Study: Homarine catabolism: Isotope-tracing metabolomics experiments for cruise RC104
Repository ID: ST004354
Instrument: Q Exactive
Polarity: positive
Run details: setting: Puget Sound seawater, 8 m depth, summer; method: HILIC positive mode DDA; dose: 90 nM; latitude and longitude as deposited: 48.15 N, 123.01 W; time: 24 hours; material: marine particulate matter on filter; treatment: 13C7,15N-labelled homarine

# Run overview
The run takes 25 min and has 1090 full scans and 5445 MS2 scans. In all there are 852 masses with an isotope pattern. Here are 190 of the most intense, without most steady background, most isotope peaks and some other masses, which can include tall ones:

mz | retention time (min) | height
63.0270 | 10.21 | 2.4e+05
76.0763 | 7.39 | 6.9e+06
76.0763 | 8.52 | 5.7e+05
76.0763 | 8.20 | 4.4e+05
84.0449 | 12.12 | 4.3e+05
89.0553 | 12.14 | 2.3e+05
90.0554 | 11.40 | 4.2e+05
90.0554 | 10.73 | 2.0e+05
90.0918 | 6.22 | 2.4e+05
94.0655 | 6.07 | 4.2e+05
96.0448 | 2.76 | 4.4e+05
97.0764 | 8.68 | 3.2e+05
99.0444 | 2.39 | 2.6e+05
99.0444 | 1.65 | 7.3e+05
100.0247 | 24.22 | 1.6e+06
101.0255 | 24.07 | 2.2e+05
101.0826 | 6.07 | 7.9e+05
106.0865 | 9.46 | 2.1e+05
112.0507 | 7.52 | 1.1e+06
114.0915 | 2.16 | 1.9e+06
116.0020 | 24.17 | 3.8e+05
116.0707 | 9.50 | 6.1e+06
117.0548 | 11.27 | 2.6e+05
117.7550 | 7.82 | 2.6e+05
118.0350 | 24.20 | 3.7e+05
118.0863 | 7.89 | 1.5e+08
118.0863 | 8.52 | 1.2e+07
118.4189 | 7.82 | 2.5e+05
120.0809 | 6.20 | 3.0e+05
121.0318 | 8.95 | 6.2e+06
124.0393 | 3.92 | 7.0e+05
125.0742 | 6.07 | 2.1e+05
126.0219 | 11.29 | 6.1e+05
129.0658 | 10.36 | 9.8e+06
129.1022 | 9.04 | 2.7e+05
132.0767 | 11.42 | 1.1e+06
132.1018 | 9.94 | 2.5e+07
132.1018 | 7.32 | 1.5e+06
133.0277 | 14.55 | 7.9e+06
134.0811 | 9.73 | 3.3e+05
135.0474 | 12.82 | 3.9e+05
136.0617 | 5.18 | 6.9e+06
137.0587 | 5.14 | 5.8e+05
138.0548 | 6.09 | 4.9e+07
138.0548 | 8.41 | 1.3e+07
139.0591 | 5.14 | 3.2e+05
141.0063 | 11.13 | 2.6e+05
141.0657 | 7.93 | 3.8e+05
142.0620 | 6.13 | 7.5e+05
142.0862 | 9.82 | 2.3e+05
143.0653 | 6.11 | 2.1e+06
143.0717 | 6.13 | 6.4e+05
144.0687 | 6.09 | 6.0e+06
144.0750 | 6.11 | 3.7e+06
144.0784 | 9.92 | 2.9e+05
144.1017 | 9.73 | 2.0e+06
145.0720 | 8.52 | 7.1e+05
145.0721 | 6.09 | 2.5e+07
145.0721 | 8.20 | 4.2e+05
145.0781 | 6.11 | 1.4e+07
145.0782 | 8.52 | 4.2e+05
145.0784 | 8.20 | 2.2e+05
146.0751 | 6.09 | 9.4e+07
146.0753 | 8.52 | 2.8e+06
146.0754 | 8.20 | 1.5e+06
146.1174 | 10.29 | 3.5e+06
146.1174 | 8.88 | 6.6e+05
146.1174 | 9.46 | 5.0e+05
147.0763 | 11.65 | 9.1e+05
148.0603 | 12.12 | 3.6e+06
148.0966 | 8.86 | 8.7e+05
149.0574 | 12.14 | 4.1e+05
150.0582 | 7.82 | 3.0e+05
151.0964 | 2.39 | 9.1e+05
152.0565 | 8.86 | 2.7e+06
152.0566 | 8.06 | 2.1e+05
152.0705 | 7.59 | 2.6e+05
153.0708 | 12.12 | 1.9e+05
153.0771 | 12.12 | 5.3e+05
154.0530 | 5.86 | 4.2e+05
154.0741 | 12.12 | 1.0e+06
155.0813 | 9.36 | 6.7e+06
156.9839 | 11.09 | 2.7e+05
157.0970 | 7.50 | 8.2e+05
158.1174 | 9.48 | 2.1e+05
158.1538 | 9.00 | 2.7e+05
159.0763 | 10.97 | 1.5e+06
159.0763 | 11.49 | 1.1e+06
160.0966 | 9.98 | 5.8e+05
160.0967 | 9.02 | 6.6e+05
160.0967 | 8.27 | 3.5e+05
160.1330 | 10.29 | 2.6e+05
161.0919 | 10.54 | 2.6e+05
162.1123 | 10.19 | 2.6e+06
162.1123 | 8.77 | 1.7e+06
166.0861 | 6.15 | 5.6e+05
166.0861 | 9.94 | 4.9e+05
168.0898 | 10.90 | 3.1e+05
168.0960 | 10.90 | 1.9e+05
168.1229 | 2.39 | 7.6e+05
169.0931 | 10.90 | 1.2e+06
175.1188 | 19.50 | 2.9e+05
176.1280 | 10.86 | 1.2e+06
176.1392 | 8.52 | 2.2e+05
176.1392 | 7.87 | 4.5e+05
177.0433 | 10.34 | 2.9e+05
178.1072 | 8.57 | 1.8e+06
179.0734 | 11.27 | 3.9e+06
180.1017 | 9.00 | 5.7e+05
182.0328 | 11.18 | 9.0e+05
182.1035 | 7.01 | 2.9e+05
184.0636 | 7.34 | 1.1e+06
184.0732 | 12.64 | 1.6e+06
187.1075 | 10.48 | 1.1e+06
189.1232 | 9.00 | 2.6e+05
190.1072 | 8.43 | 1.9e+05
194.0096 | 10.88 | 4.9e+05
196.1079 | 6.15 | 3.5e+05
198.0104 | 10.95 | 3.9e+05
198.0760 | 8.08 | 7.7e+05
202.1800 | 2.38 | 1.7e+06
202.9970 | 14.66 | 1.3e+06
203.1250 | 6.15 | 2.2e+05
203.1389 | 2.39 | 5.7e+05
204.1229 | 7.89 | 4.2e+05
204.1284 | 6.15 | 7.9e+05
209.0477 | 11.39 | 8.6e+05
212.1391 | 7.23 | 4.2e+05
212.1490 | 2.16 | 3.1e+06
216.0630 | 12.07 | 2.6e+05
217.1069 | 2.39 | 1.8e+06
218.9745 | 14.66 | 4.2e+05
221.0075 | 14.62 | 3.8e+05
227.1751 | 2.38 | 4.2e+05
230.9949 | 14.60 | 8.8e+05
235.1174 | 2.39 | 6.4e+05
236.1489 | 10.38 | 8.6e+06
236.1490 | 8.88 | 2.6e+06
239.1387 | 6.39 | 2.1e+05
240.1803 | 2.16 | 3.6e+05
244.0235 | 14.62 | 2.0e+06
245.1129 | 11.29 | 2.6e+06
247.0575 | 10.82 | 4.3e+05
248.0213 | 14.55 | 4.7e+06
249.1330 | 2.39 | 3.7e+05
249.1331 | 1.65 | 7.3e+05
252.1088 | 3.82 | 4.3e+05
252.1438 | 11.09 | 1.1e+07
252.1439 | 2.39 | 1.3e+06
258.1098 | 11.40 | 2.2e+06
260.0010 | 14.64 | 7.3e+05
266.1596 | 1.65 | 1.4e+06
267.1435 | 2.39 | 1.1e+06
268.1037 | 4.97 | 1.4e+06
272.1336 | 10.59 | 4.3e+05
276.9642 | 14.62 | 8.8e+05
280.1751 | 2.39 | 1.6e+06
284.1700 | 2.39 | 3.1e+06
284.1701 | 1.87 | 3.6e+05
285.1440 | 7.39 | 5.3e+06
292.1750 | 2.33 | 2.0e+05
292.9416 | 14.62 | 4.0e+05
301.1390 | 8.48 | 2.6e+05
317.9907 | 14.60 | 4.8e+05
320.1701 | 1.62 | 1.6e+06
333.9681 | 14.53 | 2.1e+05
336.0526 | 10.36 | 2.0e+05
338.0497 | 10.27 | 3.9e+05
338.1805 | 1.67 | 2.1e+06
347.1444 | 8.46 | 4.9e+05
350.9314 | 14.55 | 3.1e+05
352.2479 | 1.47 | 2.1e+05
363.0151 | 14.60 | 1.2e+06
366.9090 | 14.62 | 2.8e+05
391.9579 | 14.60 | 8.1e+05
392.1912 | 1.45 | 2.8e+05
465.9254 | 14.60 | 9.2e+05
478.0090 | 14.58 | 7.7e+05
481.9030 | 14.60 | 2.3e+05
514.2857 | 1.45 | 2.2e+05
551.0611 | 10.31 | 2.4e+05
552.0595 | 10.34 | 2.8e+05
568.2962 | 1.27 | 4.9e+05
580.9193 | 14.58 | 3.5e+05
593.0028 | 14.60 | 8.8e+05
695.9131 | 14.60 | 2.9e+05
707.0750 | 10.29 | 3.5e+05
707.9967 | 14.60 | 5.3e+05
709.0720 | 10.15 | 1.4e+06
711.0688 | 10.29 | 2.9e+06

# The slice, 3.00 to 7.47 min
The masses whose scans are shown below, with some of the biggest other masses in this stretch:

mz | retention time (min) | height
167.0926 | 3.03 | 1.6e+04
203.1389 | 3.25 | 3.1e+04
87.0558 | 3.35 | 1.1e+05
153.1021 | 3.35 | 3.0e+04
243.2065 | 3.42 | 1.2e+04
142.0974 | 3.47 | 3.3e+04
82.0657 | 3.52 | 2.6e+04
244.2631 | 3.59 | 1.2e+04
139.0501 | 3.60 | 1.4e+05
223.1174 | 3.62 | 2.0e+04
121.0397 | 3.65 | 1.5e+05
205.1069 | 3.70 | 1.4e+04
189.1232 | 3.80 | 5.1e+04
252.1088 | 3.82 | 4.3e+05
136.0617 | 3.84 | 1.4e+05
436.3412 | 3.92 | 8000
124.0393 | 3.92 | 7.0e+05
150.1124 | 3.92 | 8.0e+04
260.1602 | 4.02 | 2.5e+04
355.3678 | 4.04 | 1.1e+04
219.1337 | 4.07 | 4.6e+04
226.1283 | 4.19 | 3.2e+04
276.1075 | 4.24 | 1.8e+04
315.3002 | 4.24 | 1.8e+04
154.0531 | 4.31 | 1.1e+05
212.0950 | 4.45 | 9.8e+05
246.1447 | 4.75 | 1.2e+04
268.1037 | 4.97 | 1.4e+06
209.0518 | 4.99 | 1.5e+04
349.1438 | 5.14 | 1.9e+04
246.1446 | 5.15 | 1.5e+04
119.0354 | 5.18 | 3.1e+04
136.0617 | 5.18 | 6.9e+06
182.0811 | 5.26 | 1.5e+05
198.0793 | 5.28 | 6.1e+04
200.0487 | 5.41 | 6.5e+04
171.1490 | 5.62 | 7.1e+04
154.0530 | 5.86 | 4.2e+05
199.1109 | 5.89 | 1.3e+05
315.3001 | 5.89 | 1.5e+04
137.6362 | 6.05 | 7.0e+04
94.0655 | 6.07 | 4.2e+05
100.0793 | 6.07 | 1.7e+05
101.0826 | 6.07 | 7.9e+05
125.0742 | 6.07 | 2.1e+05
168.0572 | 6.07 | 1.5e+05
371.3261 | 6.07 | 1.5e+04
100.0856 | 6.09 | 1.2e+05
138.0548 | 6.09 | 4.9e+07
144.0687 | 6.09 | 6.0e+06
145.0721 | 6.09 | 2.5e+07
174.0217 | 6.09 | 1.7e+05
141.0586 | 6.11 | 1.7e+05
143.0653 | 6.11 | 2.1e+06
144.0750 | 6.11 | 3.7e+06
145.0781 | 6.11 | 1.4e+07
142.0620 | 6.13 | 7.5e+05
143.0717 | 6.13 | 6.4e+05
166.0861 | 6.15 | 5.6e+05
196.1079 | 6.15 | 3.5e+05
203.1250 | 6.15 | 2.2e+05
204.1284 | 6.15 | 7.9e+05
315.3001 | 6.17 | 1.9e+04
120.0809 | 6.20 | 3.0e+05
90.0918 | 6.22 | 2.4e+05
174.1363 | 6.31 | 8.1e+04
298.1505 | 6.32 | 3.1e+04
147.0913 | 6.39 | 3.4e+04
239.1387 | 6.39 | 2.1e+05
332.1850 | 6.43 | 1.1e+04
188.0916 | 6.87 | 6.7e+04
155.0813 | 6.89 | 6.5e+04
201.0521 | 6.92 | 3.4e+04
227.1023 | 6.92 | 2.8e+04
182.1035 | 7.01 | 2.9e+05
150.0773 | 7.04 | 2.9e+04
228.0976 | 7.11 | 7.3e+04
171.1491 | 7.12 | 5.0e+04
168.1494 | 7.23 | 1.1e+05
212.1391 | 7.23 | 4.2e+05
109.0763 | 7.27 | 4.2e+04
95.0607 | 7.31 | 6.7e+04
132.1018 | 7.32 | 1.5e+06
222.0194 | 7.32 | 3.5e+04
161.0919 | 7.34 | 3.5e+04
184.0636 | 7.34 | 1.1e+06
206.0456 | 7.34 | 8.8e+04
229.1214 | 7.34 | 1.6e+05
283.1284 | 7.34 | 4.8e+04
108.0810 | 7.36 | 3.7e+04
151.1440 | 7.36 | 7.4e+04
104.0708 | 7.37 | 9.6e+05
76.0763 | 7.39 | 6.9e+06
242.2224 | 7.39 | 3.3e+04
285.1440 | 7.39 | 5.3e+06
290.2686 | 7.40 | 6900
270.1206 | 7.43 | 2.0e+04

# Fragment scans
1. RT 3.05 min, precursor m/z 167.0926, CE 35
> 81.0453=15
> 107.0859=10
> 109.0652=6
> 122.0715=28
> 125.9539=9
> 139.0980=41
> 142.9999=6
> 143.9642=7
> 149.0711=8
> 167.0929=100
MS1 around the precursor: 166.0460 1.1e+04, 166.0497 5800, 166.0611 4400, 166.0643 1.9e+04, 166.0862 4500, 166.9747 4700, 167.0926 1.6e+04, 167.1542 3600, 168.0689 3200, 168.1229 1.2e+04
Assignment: [M+H]+ of C7H10N4O; best candidate, uncertain: 4-amino-5-formamidomethyl-2-methylpyrimidine, Cc1ncc(CNC=O)c(N)n1. The spectrum may be mixed.
Candidates for C7H10N4O [M+H]+, with the chance of each: 4-amino-5-formamidomethyl-2-methylpyrimidine, Cc1ncc(CNC=O)c(N)n1 62%; N-[(Z)-3-(2-amino-1H-imidazol-5-yl)prop-2-enyl]formamide, Nc1ncc(C=CCNC=O)[nH]1 3%; not listed 35%
Fragment ions: 81.0453 C4H5N2+; 122.0715 C6H8N3+; 139.0980 C6H11N4+; 167.0929 precursor

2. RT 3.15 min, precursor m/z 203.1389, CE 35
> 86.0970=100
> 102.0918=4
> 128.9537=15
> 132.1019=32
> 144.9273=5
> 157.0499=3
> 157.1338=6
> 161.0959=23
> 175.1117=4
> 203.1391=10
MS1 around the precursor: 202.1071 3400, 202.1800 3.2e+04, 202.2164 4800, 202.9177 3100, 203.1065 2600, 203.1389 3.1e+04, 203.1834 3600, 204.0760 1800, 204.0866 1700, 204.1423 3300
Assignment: Ion C9H19N2O3+, likely [M+H]+ of C9H18N2O3; structure open. Likely class: Carboxylic acids and derivatives.
Candidates for C9H18N2O3 [M+H]+, with the chance of each: Ala-Ile, CCC(C)C(NC(=O)C(C)N)C(=O)O 11%; Ala-Leu, CC(C)CC(NC(=O)C(C)N)C(=O)O 6%; not listed 83%
Fragment ions: 86.0970 C5H12N+; 102.0918 C5H12NO+; 132.1019 C6H14NO2+; 157.1338 C8H17N2O+; 203.1391 precursor

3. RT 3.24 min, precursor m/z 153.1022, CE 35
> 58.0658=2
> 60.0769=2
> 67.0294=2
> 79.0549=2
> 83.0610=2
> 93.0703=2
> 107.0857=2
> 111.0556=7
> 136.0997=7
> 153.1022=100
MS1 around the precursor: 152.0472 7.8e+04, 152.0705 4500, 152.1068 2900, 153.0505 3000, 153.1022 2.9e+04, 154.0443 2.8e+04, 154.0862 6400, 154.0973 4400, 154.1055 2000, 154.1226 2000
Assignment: Tentative composition C8H13N2O+.
Candidates for C8H12N2O [M+H]+, with the chance of each: 4-methyl-1-propylpyrazole-3-carbaldehyde, CCCn1cc(C)c(C=O)n1 11%; 5-methyl-1-propan-2-ylimidazole-2-carbaldehyde, Cc1cnc(C=O)n1C(C)C 7%; 4-propan-2-yl-1H-1,4-diazepin-5-one, CC(C)N1C=CNC=CC1=O 3%; not listed 79%
Fragment ions: 58.0658 C3H8N+; 67.0294 C3H3N2+; 79.0549 C6H7+; 83.0610 C4H7N2+; 93.0703 C7H9+; 111.0556 C5H7N2O+; 136.0997 C8H12N2+•; 153.1022 precursor

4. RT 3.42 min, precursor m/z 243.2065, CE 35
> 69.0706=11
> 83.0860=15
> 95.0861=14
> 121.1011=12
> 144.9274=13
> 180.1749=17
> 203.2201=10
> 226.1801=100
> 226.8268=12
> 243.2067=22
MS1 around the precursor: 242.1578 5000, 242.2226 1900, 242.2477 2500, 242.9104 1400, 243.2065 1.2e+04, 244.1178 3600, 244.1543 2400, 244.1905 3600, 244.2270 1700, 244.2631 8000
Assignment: The ion is C13H27N2O2+.
Fragment ions: 69.0706 C5H9+; 83.0860 C6H11+; 95.0861 C7H11+; 121.1011 C9H13+; 180.1749 C12H22N+; 226.1801 C13H24NO2+; 243.2067 precursor

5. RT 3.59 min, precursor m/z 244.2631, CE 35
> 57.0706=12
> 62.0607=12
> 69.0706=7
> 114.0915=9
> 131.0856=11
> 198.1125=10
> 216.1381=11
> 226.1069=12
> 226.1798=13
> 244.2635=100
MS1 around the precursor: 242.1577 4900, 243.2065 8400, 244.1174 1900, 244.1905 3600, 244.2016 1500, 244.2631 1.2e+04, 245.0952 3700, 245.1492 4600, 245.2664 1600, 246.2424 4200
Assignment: Ion C15H34NO+, likely [M+H]+ of C15H33NO; structure open.

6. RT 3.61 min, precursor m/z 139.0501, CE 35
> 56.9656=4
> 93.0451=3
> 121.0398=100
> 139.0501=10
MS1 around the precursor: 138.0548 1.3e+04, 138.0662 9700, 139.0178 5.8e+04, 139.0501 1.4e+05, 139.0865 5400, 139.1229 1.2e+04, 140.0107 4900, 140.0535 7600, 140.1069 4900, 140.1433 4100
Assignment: Ion C6H7N2O2+, likely [M+H]+ of C6H6N2O2; structure open.
Candidates for C6H6N2O2 [M+H]+, with the chance of each: Urocanic acid, O=C(O)C=Cc1cnc[nH]1 49%; 2-aminonicotinic acid, Nc1ncccc1C(=O)O 8%; not listed 43%
Fragment ions: 121.0398 C6H5N2O+; 139.0501 precursor

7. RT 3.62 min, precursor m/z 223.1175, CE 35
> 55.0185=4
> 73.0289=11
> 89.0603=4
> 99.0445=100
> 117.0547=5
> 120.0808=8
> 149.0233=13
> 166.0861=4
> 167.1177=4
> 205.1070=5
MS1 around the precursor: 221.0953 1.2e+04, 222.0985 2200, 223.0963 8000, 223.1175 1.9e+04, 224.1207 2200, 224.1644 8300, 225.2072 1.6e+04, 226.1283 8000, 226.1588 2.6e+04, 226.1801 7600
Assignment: Ion C9H19O6+, likely [M+H]+ of C9H18O6; structure open.
Candidates for C9H18O6 [M+H]+, with the chance of each: 2-[2-(2-hydroxyethoxy)ethoxy]ethyl 2-hydroxypropanoate, CC(O)C(=O)OCCOCCOCCO 20%; O=C(CCO)OCCOCCOCCO (in silico) 8%; O=C(CCOCCOCCO)OCCO (in silico) 4%; not listed 68%
Fragment ions: 73.0289 C3H5O2+; 99.0445 C5H7O2+; 117.0547 C5H9O3+; 205.1070 C9H17O5+

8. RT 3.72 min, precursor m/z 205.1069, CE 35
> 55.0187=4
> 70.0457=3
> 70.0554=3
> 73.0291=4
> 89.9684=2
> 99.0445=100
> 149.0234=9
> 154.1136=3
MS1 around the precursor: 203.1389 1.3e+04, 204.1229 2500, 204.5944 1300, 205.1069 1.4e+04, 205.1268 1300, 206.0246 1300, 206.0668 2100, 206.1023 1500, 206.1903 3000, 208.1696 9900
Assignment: Comes out with scan 7, and together they fit one molecule, C9H18O6, as [M+H]+ there and [M+H-H2O]+ here. Going by this scan only: [M+H]+ of C9H16O5, probably 2-[2-(2-hydroxyethoxy)ethoxy]ethyl prop-2-enoate, C=CC(=O)OCCOCCOCCO. Likely class: Carboxylic acids and derivatives.
Candidates for C9H16O5 [M+H]+, with the chance of each: 2-[2-(2-hydroxyethoxy)ethoxy]ethyl prop-2-enoate, C=CC(=O)OCCOCCOCCO 73%; not listed 27%
Fragment ions: 55.0187 C3H3O+; 73.0291 C3H5O2+; 99.0445 C5H7O2+

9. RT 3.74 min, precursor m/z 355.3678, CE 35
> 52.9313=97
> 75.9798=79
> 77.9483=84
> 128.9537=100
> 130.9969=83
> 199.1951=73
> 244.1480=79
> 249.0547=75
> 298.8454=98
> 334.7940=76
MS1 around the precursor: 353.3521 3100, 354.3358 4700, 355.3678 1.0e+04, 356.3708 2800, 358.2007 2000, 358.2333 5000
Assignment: Tentative composition C22H47N2O+. Another ion of the same compound would help confirm this. Much of the strong signal is not assigned to this ion.

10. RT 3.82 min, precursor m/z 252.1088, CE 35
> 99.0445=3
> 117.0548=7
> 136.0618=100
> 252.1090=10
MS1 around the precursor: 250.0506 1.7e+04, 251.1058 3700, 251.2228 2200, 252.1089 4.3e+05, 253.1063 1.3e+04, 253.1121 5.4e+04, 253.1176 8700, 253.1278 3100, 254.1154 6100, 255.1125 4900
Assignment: [M+H]+ of Deoxyadenosine (C10H13N5O3); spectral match. Nc1ncnc2c1ncn2C1CC(O)C(CO)O1. Compound class: Nucleosides, nucleotides, and analogues > Purine nucleosides.
Fragment ions: 99.0445 C5H7O2+; 117.0548 C5H9O3+; 136.0618 C5H6N5+ protonated adenine; 252.1090 precursor

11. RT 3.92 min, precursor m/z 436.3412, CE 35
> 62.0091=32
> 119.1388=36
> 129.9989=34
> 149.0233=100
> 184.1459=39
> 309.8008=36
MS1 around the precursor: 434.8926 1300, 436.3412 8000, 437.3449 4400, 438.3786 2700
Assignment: Tentative composition C26H46NO4+. This scan alone may not settle the call.
Candidates for C26H42O4 [M+NH4]+, with the chance of each: Dinonyl phthalate, CCCCCCCCCOC(=O)c1ccccc1C(=O)OCCCCCCCCC 14%; 2-octadecoxycarbonylbenzoic acid, CCCCCCCCCCCCCCCCCCOC(=O)c1ccccc1C(=O)O 4%; Octyl decyl phthalate, CCCCCCCCCCOC(=O)c1ccccc1C(=O)OCCCCCCCC 3%; bis(2-ethylheptyl) benzene-1,2-dicarboxylate, CCCCCC(CC)COC(=O)c1ccccc1C(=O)OCC(CC)CCCCC 3%; not listed 76%
Fragment ions: 149.0233 C8H5O3+

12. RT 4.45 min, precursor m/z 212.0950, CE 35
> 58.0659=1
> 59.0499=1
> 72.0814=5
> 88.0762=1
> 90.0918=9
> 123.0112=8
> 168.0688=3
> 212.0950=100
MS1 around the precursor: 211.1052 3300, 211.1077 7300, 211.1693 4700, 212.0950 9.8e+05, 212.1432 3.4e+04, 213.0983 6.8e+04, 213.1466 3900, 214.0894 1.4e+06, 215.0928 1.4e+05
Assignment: The ion is C7H18NO4S+. Likely class: Organic sulfonic acids and derivatives.
Fragment ions: 58.0659 C3H8N+; 59.0499 C3H7O+; 72.0814 C4H10N+; 88.0762 C4H10NO+; 90.0918 C4H12NO+; 123.0112 C3H7O3S+; 168.0688 C5H14NO3S+; 212.0950 precursor

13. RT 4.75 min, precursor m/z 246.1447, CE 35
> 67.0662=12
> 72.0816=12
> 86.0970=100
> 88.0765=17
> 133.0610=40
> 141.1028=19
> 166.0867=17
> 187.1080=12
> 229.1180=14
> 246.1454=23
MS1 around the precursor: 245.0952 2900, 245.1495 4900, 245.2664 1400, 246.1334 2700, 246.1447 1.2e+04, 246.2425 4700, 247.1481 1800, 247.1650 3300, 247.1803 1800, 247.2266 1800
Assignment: Ion C10H20N3O4+, likely [M+H]+ of C10H19N3O4; structure open. Likely class: Carboxylic acids and derivatives.
Fragment ions: 72.0816 C4H10N+; 86.0970 C5H12N+; 88.0765 C4H10NO+; 133.0610 C4H9N2O3+; 141.1028 C7H13N2O+; 166.0867 C9H12NO2+; 187.1080 C8H15N2O3+; 229.1180 C10H17N2O4+; 246.1454 precursor

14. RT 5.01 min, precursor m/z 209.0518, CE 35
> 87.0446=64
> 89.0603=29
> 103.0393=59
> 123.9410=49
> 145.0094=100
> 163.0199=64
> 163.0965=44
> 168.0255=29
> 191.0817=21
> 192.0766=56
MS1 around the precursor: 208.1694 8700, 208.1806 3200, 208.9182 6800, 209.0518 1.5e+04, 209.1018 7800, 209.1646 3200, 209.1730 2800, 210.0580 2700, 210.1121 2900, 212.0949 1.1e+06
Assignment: Low-mass fragments fit 103.0393 C4H7O3+. The spectrum may be mixed.

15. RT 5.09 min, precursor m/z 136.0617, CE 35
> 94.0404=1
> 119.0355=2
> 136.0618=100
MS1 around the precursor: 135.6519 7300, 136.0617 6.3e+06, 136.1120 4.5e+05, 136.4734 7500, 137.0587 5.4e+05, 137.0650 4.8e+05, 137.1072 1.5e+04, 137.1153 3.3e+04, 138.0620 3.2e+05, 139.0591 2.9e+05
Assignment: The ion is C5H6N5+.
Fragment ions: 94.0404 C4H4N3+; 119.0355 C5H3N4+; 136.0618 precursor

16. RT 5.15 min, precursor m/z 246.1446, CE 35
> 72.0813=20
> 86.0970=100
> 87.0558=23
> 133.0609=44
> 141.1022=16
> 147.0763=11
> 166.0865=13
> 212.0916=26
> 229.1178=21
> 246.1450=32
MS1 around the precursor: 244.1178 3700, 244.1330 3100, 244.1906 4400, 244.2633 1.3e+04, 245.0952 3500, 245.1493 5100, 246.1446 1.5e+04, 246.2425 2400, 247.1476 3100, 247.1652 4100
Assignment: Ion C10H20N3O4+, likely [M+H]+ of C10H19N3O4; structure open. Likely class: Carboxylic acids and derivatives.
Fragment ions: 72.0813 C4H10N+; 86.0970 C5H12N+; 87.0558 C3H7N2O+; 133.0609 C4H9N2O3+; 141.1022 C7H13N2O+; 147.0763 C5H11N2O3+; 166.0865 C9H12NO2+; 246.1450 precursor

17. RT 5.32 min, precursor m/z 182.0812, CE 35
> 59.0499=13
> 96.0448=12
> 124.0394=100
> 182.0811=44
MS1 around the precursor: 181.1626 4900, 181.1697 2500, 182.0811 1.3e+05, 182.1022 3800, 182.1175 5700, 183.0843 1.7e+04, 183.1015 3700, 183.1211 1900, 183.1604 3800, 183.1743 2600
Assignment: Ion C9H12NO3+, likely [M+H]+ of C9H11NO3; structure open. Likely class: Pyridines and derivatives.
Candidates for C9H11NO3 [M+H]+, with the chance of each: 2-methoxyethyl pyridine-2-carboxylate, COCCOC(=O)c1ccccn1 19%; 3-hydroxypropyl pyridine-2-carboxylate, O=C(OCCCO)c1ccccn1 6%; not listed 75%
Fragment ions: 59.0499 C3H7O+; 96.0448 C5H6NO+; 124.0394 C6H6NO2+; 182.0811 precursor

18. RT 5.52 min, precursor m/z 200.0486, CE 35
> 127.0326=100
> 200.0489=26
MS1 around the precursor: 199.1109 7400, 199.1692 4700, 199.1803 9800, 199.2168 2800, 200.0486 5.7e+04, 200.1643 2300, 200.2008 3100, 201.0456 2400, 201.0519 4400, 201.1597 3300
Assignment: Ion C7H10N3O2S+, likely [M+H]+ of C7H9N3O2S; structure open.
Candidates for C7H9N3O2S [M+H]+, with the chance of each: Nc1nc2c(s1)CNC(C(=O)O)C2 30%; not listed 70%
Fragment ions: 127.0326 C5H7N2S+; 200.0489 precursor

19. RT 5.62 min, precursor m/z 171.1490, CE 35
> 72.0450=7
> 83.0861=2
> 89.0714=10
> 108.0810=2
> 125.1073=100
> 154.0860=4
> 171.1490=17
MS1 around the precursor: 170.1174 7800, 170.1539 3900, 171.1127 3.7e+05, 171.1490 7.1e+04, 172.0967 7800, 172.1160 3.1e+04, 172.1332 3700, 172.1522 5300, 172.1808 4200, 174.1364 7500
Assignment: Tentative composition C9H19N2O+. May be an in-source fragment. The spectrum may be mixed.
Fragment ions: 72.0450 C3H6NO+; 89.0714 C3H9N2O+; 125.1073 C7H13N2+; 171.1490 precursor

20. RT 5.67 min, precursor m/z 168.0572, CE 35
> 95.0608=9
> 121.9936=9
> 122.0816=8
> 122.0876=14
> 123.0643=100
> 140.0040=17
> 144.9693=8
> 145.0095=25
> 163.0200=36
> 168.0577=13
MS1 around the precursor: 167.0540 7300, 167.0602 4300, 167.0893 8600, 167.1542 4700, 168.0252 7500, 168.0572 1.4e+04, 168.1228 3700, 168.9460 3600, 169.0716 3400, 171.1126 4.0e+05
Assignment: Low-mass fragments fit 122.0816 C4H12NO3+.

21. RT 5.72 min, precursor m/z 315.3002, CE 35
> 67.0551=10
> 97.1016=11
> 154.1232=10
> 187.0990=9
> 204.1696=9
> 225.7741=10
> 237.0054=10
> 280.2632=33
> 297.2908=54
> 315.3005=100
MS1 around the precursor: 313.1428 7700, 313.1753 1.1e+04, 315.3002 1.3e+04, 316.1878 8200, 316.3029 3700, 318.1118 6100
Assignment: The ion is C18H39N2O2+.
Candidates, with the chance of each: 2-aminooctadec-9-enoic acid, CCCCCCCCC=CCCCCCCC(N)C(=O)O as [M+NH4]+ 12%; 2,18-diaminooctadecanoic acid, NCCCCCCCCCCCCCCCCC(N)C(=O)O as [M+H]+ 3%; not listed 85%
Fragment ions: 67.0551 C5H7+; 97.1016 C7H13+; 154.1232 C9H16NO+; 280.2632 C18H34NO+; 297.2908 C18H37N2O+; 315.3005 precursor

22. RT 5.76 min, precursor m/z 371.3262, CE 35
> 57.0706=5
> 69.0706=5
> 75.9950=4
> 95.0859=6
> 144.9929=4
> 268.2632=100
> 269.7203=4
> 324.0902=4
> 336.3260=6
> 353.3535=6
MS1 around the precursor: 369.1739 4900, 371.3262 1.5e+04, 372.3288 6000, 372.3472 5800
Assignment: The ion is C21H43N2O3+.
Fragment ions: 57.0706 C4H9+; 69.0706 C5H9+; 95.0859 C7H11+; 268.2632 C17H34NO+

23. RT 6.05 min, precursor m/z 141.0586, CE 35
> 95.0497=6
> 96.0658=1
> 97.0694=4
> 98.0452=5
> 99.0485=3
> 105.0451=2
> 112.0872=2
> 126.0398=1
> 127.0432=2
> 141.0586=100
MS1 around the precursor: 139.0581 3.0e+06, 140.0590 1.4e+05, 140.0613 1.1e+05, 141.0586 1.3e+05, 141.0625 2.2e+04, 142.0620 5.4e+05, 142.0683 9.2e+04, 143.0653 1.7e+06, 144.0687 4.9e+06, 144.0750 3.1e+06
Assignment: Losses from the precursor: C2H2O to 99.0485, CO2 to 97.0694.

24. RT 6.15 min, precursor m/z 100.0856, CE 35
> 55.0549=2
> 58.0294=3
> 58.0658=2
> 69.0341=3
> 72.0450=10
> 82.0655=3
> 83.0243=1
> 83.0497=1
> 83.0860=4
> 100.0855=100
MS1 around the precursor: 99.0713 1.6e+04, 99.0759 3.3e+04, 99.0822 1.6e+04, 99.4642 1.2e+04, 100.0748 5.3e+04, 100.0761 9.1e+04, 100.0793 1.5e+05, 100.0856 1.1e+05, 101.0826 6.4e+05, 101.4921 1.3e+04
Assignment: No confident match or formula. The spectrum may be mixed.

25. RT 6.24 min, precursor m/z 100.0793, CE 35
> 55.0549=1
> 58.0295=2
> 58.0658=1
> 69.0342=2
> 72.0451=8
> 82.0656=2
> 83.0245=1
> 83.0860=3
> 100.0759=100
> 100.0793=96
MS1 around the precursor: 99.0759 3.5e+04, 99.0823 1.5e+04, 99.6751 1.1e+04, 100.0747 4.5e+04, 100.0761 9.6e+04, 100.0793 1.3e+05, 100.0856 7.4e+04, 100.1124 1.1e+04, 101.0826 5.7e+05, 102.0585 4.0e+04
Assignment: No annotation. The spectrum may be mixed.

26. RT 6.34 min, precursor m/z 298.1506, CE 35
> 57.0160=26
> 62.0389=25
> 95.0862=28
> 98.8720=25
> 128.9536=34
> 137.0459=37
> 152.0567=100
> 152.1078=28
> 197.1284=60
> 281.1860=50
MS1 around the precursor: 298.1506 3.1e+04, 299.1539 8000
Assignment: Low-mass fragments fit 137.0459 C5H5N4O+, 95.0862 C7H11+.

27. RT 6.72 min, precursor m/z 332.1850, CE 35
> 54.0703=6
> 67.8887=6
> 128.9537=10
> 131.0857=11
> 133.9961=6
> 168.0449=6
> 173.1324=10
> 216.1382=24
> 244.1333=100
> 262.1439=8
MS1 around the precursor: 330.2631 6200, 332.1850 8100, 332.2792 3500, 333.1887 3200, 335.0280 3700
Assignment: Tentative composition C19H26NO4+.
Fragment ions: 131.0857 C10H11+; 168.0449 C11H6NO+; 173.1324 C13H17+; 216.1382 C14H18NO+; 244.1333 C15H18NO2+; 262.1439 C15H20NO3+

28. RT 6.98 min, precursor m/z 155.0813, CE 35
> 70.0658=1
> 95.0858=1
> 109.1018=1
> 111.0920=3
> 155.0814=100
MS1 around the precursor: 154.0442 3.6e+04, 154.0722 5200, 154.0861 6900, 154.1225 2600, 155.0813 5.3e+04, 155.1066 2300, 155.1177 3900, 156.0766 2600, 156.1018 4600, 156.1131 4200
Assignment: Ion C7H11N2O2+, likely [M+H]+ of C7H10N2O2; structure open.
Fragment ions: 70.0658 C4H8N+; 111.0920 C6H11N2+; 155.0814 precursor

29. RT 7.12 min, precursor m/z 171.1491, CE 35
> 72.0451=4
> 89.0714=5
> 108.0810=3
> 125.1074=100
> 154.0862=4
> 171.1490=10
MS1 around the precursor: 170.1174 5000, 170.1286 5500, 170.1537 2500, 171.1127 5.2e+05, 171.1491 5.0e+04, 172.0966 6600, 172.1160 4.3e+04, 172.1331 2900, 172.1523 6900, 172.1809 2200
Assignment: Ion C9H19N2O+, likely [M+H]+ of C9H18N2O; structure open. The spectrum may be mixed.
Fragment ions: 89.0714 C3H9N2O+; 125.1074 C7H13N2+; 171.1490 precursor

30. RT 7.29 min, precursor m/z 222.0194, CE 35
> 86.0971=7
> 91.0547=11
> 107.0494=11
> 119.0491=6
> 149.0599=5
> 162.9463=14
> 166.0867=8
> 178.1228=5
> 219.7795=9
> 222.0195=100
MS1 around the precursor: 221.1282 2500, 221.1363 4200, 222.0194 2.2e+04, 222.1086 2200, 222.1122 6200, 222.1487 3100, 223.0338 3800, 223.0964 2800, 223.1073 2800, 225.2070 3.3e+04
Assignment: Tentative composition C5H13KNO4S+. This scan alone may not settle the call.

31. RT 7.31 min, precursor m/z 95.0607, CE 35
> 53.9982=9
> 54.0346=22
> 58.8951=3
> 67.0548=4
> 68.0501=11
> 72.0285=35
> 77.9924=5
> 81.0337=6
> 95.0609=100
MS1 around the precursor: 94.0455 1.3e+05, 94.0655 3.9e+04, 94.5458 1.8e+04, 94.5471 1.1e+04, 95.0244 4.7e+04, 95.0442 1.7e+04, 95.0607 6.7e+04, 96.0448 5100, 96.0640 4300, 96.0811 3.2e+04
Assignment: Losses from the precursor: HCN to 68.0501. Low-mass fragments fit 68.0501 C4H6N+, 67.0548 C5H7+. The spectrum may be mixed.

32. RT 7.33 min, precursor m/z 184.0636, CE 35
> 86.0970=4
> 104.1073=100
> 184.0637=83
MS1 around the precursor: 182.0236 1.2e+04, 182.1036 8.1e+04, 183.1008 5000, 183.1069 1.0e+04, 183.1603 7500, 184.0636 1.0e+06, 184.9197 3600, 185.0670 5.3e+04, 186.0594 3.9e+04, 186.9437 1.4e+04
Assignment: Comes out with scan 30, and the two masses fit one molecule, C5H13NO4S, as [M+K]+ there and [M+H]+ here. [M+H]+ of C5H13NO4S, probably choline sulfate, C[N+](C)(C)CCOS(=O)(=O)[O-]. Likely class: Organic sulfuric acids and derivatives.
Candidates for C5H13NO4S [M+H]+, with the chance of each: choline sulfate, C[N+](C)(C)CCOS(=O)(=O)[O-] 82%; not listed 18%
Fragment ions: 104.1073 C5H14NO+ choline; 184.0637 precursor

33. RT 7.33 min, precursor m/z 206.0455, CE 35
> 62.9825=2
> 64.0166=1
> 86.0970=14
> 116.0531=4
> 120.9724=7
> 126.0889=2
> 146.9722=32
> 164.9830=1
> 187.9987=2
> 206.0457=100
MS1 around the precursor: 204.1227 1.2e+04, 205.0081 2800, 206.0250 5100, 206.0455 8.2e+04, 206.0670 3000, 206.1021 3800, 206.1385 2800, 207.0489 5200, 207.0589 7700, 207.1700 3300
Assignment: Elutes with scan 32, and the two masses fit one molecule, C5H13NO4S, as [M+H]+ there and [M+Na]+ here. [M+Na]+ of C5H13NO4S, probably choline sulfate, C[N+](C)(C)CCOS(=O)(=O)[O-]. Likely class: Organic sulfuric acids and derivatives.
Candidates for C5H13NO4S [M+Na]+, with the chance of each: choline sulfate, C[N+](C)(C)CCOS(=O)(=O)[O-] 78%; not listed 22%
Fragment ions: 86.0970 C5H12N+; 126.0889 C5H13NNaO+; 146.9722 C2H4NaO4S+; 206.0457 precursor

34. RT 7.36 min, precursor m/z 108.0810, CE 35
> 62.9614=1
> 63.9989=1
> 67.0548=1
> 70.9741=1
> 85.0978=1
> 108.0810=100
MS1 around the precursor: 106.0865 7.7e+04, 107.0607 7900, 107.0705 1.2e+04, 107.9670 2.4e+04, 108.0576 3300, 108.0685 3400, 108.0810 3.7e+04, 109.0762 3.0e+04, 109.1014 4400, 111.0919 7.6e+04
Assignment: Tentative composition C7H10N+.

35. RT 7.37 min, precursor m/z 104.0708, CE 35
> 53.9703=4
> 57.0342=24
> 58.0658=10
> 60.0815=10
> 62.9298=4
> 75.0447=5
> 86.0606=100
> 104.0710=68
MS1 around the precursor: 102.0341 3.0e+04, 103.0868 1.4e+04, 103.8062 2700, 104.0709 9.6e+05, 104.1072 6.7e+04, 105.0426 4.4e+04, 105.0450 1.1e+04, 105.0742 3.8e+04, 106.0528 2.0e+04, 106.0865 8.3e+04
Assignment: [M+H]+ of C4H9NO2, probably 3-aminoisobutanoic acid, CC(CN)C(=O)O.
Candidates for C4H9NO2 [M+H]+, with the chance of each: 3-aminoisobutanoic acid, CC(CN)C(=O)O 79%; not listed 21%
Fragment ions: 57.0342 C3H5O+; 58.0658 C3H8N+; 60.0815 C3H10N+; 75.0447 C3H7O2+; 86.0606 C4H8NO+; 104.0710 precursor

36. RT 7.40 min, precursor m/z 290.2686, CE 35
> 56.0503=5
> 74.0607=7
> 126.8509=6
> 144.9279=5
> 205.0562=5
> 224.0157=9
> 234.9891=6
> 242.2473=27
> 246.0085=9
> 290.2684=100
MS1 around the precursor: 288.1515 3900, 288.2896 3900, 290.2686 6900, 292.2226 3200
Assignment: Tentative composition C16H36NO3+. This scan alone may not settle the call.

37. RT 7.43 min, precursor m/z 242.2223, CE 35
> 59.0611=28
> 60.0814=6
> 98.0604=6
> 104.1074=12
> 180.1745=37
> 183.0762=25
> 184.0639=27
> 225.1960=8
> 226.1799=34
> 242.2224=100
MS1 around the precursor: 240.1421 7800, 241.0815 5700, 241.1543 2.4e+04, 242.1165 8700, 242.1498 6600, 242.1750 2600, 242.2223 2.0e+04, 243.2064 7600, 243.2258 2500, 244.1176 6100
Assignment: Losses from the precursor: NH3 to 225.1960. Low-mass fragments fit 104.1074 C5H14NO+, 98.0604 C5H8NO+, 60.0814 C3H10N+. Possible markers: 104.1074 (choline).

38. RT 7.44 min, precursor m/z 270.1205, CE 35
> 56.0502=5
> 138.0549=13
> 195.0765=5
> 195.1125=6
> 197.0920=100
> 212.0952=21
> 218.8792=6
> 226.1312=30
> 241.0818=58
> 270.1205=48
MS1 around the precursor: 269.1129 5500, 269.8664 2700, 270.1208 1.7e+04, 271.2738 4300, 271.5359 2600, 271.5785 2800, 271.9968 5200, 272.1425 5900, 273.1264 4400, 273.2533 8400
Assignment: Losses from the precursor: CO2 to 226.1312. Low-mass fragments fit 138.0549 C7H8NO2+.

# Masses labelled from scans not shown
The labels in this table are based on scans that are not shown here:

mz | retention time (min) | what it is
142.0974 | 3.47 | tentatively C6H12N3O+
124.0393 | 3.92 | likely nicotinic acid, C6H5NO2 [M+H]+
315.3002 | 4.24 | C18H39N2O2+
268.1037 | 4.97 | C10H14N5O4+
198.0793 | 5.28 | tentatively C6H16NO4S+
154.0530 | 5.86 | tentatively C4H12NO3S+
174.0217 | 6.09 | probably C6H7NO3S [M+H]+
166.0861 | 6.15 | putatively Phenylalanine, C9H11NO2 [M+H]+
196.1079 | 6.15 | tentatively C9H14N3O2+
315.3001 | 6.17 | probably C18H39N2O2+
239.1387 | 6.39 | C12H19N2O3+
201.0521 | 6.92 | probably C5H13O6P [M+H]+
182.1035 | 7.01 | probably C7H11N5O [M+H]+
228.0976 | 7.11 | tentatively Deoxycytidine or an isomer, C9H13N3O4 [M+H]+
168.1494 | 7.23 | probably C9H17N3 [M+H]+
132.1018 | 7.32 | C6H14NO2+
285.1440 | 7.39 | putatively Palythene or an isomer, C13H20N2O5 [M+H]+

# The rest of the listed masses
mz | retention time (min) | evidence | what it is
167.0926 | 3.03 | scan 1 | tentatively 4-amino-5-formamidomethyl-2-methylpyrimidine, C7H10N4O [M+H]+ (the spectrum may be mixed)
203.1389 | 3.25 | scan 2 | probably C9H18N2O3 [M+H]+
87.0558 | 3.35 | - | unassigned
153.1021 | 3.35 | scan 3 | tentatively C8H13N2O+
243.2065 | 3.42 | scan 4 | C13H27N2O2+
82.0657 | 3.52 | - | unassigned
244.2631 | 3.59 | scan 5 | probably C15H33NO [M+H]+
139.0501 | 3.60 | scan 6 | probably C6H6N2O2 [M+H]+
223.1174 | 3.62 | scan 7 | probably C9H18O6 [M+H]+
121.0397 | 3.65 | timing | probably [M+H-H2O]+ of the molecule that gives 139.0501 (C6H6N2O2)
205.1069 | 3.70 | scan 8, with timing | likely 2-[2-(2-hydroxyethoxy)ethoxy]ethyl prop-2-enoate, C9H16O5 [M+H]+, usually a lab contaminant, though it may just be [M+H-H2O]+ of the molecule that gives 223.1174 (C9H18O6)
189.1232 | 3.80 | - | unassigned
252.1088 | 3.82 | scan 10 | putatively Deoxyadenosine, C10H13N5O3 [M+H]+
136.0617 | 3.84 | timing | probably an in-source fragment of the molecule that gives 252.1088 (putatively Deoxyadenosine)
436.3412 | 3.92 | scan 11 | tentatively C26H46NO4+
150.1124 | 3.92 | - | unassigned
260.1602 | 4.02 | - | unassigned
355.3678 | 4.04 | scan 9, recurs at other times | tentatively C22H47N2O+ (the spectrum may be mixed) (perhaps background, or a peak's tail)
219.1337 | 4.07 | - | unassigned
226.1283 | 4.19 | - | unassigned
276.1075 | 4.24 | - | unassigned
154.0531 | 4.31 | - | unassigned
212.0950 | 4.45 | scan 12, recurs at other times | C7H18NO4S+ (perhaps background, or a peak's tail)
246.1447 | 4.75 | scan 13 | probably C10H19N3O4 [M+H]+
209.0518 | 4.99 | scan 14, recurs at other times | unassigned (perhaps background, or a peak's tail)
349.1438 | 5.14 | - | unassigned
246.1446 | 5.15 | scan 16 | probably C10H19N3O4 [M+H]+
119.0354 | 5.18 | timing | probably an in-source fragment of the molecule that gives 136.0617 (C5H6N5+)
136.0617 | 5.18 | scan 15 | C5H6N5+
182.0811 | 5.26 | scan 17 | probably C9H11NO3 [M+H]+
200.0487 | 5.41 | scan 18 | probably C7H9N3O2S [M+H]+
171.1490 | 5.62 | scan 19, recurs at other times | tentatively C9H19N2O+ (the spectrum may be mixed) (perhaps background, or a peak's tail)
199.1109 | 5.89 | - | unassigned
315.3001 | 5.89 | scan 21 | C18H39N2O2+
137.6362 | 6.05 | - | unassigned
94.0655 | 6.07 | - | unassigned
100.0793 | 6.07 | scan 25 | unassigned
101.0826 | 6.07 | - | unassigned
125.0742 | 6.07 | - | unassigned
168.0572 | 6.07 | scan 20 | unassigned
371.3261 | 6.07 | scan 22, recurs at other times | C21H43N2O3+ (perhaps background, or a peak's tail)
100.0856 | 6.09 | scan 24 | unassigned
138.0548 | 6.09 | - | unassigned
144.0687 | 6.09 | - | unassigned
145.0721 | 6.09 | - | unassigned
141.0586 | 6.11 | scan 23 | unassigned
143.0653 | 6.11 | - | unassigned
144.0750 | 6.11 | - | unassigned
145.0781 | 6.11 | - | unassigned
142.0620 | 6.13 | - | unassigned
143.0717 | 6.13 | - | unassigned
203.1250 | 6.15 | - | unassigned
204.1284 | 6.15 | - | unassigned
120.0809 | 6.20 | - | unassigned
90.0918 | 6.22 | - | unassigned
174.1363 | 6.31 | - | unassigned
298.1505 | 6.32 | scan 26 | unassigned
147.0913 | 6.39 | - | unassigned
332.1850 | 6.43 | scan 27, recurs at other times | tentatively C19H26NO4+ (perhaps background, or a peak's tail)
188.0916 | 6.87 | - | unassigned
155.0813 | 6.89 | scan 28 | probably C7H10N2O2 [M+H]+
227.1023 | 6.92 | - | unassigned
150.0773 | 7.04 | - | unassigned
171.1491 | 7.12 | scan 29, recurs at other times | probably C9H18N2O [M+H]+ (the spectrum may be mixed) (perhaps background, or a peak's tail)
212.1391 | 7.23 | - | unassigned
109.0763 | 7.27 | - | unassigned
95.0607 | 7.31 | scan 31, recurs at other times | unassigned (perhaps background, or a peak's tail)
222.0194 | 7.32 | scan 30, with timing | probably [M+K]+ of the molecule that gives 184.0636 (likely choline sulfate)
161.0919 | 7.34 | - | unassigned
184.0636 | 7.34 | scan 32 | likely choline sulfate, C5H13NO4S [M+H]+
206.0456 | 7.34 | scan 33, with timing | probably [M+Na]+ of the molecule that gives 184.0636 (likely choline sulfate)
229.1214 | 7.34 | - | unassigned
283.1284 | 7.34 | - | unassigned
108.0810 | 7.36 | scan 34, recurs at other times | tentatively C7H10N+ (perhaps background, or a peak's tail)
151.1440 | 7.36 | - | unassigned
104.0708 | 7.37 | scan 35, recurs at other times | likely 3-aminoisobutanoic acid, C4H9NO2 [M+H]+ (perhaps background, or a peak's tail)
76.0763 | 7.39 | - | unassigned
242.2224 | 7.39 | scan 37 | unassigned
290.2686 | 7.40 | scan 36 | tentatively C16H36NO3+
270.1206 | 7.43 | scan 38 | unassigned

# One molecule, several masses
- At 3.60 min, 2 masses probably come from one molecule, C6H6N2O2: 139.0501 [M+H]+ and 121.0397 [M+H-H2O]+.
- At 3.82 min, 2 masses probably come from one molecule, putatively Deoxyadenosine (C10H13N5O3): 252.1088 [M+H]+ and 136.0617 fragment.
- At 7.34 min, 3 masses probably come from one molecule, likely choline sulfate (C5H13NO4S): 184.0636 [M+H]+, 206.0456 [M+Na]+ and 222.0194 [M+K]+.